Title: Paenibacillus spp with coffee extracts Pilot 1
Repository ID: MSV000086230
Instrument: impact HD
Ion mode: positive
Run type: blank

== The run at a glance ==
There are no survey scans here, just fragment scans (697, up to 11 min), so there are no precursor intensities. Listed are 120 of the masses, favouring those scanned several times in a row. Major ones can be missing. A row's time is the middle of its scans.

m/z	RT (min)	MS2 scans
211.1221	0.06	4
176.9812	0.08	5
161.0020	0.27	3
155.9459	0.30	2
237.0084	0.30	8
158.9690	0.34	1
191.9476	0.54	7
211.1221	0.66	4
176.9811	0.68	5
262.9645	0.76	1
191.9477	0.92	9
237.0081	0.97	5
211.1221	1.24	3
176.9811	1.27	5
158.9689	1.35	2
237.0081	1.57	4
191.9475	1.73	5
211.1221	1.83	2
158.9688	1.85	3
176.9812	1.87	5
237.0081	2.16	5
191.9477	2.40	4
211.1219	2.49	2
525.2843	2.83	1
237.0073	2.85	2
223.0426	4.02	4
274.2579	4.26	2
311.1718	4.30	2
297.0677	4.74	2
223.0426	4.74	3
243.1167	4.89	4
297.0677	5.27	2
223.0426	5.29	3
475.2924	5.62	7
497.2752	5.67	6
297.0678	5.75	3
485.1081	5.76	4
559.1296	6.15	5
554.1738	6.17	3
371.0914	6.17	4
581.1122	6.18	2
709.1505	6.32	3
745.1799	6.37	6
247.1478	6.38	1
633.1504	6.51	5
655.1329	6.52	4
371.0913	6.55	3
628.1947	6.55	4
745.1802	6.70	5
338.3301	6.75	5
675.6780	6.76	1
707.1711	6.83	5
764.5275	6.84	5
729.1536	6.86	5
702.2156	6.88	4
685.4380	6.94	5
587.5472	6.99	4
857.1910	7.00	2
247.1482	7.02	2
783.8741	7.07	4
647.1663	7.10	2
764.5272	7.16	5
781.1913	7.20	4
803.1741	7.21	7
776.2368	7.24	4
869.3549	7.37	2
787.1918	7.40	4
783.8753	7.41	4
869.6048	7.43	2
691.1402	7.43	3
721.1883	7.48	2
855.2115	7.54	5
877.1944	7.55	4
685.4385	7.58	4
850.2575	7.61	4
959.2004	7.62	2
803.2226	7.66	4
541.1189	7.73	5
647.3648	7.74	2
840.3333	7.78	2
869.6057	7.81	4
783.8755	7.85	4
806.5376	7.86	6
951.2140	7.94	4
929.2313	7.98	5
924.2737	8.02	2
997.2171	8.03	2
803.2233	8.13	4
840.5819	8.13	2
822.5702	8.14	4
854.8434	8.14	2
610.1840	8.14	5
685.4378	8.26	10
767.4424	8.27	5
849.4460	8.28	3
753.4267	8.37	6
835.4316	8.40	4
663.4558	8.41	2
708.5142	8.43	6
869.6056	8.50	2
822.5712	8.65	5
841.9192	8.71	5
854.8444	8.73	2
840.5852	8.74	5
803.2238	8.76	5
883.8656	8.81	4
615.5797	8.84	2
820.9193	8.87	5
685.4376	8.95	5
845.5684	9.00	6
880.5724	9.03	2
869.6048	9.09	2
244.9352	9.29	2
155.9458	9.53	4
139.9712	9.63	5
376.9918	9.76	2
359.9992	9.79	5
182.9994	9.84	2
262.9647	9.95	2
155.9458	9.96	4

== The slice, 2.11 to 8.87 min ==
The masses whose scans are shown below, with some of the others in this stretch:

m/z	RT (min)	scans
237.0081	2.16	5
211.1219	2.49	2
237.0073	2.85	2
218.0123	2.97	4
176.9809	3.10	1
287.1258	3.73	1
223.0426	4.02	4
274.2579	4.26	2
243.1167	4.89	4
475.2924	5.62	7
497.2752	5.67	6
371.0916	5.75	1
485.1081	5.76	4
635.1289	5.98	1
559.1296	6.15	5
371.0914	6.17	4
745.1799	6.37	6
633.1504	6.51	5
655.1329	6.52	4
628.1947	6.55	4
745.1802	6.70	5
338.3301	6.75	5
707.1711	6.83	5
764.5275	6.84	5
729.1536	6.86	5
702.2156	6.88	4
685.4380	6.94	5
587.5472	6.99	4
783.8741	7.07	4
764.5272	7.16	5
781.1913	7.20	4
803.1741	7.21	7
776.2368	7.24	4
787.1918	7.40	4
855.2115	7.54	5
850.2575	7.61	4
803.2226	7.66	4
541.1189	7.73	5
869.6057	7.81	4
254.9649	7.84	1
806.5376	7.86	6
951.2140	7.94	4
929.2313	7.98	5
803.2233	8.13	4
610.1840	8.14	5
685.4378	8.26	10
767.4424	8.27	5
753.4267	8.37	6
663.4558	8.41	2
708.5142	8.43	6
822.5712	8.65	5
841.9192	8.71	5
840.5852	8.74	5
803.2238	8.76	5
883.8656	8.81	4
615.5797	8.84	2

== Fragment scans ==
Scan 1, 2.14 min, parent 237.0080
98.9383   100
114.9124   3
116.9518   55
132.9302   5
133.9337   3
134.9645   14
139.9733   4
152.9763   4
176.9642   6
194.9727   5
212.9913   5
Reads as inorganic or metal-containing ion. Confidence 0.80.

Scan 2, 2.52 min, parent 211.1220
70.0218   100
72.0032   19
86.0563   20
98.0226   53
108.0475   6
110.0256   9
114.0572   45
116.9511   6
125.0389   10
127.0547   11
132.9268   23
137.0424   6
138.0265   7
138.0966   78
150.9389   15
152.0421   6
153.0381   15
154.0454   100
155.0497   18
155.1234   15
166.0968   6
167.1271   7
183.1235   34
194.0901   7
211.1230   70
No confident formula. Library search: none.

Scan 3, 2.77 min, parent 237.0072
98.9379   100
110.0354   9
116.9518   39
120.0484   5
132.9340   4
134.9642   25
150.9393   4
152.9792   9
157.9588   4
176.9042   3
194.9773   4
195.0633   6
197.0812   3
Reads as inorganic or metal-containing ion. Confidence 0.80.

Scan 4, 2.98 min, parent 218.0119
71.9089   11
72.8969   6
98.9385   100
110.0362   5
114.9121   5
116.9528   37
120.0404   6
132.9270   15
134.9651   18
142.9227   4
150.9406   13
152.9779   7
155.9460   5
Reads as inorganic or metal-containing ion. Confidence 0.80.

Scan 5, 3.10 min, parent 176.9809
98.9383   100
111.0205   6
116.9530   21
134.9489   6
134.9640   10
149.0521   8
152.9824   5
Reads as inorganic or metal-containing ion. Confidence 0.80.

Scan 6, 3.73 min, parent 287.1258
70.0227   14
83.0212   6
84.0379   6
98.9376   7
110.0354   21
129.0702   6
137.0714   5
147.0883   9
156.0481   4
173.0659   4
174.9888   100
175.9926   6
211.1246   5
No confident formula. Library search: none.

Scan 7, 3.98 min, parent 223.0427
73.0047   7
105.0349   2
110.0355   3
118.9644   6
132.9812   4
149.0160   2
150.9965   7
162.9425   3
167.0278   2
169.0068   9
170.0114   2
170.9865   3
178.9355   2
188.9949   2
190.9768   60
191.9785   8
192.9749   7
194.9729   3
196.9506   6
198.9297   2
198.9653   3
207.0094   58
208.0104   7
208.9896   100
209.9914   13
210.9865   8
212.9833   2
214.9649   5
Reads as inorganic or metal-containing ion. A better scan would help confirm this. Confidence 0.73.

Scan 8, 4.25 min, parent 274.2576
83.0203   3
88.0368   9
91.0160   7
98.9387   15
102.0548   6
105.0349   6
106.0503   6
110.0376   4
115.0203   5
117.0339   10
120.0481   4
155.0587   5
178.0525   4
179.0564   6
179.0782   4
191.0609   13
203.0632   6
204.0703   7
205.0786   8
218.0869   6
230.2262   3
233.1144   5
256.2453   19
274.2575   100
Neutral losses: H2O to 256.2453. No confident formula. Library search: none.

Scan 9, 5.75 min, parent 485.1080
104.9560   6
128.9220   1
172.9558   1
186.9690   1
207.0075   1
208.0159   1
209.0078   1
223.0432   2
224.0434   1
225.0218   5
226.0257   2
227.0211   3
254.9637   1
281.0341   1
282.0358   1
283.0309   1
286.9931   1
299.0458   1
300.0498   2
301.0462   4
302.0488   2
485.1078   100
Reads as metal adduct ion. Confidence 0.58.

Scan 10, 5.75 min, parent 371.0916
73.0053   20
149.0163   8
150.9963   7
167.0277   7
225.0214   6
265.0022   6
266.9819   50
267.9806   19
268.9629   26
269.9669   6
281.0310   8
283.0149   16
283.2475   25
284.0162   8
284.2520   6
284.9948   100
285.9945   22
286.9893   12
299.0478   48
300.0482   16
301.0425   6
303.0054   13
Reads as iron adduct ion (FeC14H23N2O6+). A better scan would help confirm this. Confidence 0.73.

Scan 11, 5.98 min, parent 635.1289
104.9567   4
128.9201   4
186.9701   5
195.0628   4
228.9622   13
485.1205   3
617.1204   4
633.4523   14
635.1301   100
Reads as inorganic or metal-containing ion. A better scan would help confirm this. Confidence 0.78.

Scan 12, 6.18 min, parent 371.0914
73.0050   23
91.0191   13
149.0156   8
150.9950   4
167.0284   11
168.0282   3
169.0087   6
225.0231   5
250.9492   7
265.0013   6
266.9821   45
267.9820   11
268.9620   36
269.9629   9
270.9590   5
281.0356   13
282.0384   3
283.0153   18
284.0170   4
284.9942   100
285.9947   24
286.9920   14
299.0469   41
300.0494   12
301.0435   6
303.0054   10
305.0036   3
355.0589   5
Reads as iron adduct ion (FeC14H23N2O6+). A better scan would help confirm this. Confidence 0.73.

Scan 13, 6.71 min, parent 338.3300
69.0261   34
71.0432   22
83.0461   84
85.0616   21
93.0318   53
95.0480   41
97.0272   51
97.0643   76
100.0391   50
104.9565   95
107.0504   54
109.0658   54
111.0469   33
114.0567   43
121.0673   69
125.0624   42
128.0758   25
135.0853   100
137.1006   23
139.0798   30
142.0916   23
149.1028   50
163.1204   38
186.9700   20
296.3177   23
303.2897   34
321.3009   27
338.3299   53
Neutral losses: C2H2O to 296.3177. No confident formula. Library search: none.

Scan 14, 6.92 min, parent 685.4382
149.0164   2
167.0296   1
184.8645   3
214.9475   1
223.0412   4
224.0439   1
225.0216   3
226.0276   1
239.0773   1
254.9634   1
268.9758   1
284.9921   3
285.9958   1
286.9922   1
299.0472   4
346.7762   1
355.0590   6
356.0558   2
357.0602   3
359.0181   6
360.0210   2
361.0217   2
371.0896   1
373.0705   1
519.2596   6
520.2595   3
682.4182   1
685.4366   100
Ion formula probably C42H63NaO4P+. This ion alone may not settle the call.

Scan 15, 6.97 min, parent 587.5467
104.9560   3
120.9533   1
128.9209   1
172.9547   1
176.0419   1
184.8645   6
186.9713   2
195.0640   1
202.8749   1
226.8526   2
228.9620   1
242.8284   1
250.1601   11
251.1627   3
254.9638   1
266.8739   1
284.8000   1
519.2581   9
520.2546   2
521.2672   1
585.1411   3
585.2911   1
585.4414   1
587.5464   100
Reads as inorganic or metal-containing ion. A better scan would help confirm this. Confidence 0.78.

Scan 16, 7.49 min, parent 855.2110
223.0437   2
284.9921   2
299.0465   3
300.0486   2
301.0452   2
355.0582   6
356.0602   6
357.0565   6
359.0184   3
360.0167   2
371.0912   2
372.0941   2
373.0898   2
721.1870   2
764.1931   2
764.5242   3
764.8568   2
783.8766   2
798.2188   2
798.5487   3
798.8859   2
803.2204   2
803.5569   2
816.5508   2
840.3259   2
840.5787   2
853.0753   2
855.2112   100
Ion formula probably C42H40NaO18+. Confidence 0.78.
Peak assignments:
  223.0437 C7H11O8+
  300.0486 C12H12O9+•
  355.0582 C20H12NaO5+
  357.0565 C16H14NaO8+
  371.0912 C23H15O5+
  373.0898 C17H18NaO8+
  721.1870 C38H34NaO13+
  798.2188 C42H38O16+•
  803.2204 C41H39O17+
  855.2112 precursor

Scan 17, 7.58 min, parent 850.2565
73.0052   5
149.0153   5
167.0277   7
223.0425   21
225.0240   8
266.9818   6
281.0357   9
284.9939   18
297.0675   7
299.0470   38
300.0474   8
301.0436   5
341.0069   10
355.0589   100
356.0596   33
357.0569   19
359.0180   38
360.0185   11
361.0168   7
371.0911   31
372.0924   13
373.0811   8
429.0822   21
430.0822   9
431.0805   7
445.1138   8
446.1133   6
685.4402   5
Ion formula probably C42H44NO18+. This ion alone may not settle the call. Confidence 0.78.
Peak assignments:
  225.0240 C6H9O9+
  371.0911 C23H15O5+
  429.0822 C21H17O10+
  430.0822 C13H20NO15+
  431.0805 C17H19O13+
  445.1138 C22H21O10+
  446.1133 C14H24NO15+

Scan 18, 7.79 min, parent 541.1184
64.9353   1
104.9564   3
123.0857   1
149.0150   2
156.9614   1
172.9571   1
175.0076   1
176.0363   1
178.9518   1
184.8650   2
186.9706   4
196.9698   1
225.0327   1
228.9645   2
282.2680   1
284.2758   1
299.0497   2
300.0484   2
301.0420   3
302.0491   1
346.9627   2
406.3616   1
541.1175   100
Reads as inorganic or metal-containing ion. A better scan would help confirm this. Confidence 0.78.

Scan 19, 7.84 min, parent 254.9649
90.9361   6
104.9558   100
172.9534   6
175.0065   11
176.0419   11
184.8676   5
Reads as inorganic or metal-containing ion. Confidence 0.80.

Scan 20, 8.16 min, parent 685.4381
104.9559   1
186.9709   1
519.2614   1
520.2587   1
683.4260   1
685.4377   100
Ion formula probably C42H63NaO4P+. This ion alone may not settle the call.

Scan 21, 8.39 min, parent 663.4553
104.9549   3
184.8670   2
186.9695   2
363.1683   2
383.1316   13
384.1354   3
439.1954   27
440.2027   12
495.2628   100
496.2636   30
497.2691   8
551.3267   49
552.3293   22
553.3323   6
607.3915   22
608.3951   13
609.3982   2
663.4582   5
Ion formula probably C42H64O4P+. The call may need more than this one scan.

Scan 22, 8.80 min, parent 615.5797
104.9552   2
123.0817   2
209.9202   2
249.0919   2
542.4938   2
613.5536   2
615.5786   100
Reads as inorganic or metal-containing ion. A better scan would help confirm this. Confidence 0.78.

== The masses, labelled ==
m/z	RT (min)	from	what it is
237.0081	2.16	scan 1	probably an inorganic or metal-containing ion
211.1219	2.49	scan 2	unassigned
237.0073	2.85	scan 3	probably an inorganic or metal-containing ion
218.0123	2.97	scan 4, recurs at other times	probably an inorganic or metal-containing ion (perhaps background, or a peak's tail)
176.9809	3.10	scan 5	probably an inorganic or metal-containing ion
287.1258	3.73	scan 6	unassigned
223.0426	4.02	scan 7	probably an inorganic or metal-containing ion
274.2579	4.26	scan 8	unassigned
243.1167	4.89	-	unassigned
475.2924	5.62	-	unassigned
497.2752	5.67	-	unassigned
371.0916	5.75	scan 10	probably an iron adduct ion
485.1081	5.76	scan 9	probably a metal adduct ion
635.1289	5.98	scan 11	probably an inorganic or metal-containing ion
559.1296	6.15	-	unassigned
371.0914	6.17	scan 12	probably an iron adduct ion
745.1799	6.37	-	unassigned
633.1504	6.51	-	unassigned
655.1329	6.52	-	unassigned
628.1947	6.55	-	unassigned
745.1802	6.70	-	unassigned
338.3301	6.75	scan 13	unassigned
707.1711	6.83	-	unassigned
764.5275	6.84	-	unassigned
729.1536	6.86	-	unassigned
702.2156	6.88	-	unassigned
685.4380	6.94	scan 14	tentatively C42H63NaO4P+
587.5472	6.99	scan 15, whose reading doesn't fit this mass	unassigned
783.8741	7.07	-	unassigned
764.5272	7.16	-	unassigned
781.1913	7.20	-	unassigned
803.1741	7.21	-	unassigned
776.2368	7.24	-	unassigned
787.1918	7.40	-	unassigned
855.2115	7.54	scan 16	tentatively C42H40NaO18+
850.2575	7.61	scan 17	tentatively C42H44NO18+
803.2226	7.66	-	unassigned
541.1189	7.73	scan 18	probably an inorganic or metal-containing ion
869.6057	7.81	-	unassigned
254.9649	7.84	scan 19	probably an inorganic or metal-containing ion
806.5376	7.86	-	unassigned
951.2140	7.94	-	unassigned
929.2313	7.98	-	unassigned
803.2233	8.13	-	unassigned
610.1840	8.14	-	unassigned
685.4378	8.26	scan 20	tentatively C42H63NaO4P+
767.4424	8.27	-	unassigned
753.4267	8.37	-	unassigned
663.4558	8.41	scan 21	tentatively C42H64O4P+
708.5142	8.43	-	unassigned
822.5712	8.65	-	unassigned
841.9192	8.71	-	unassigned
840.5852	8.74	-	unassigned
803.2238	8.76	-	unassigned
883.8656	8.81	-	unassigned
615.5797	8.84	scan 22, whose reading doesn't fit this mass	unassigned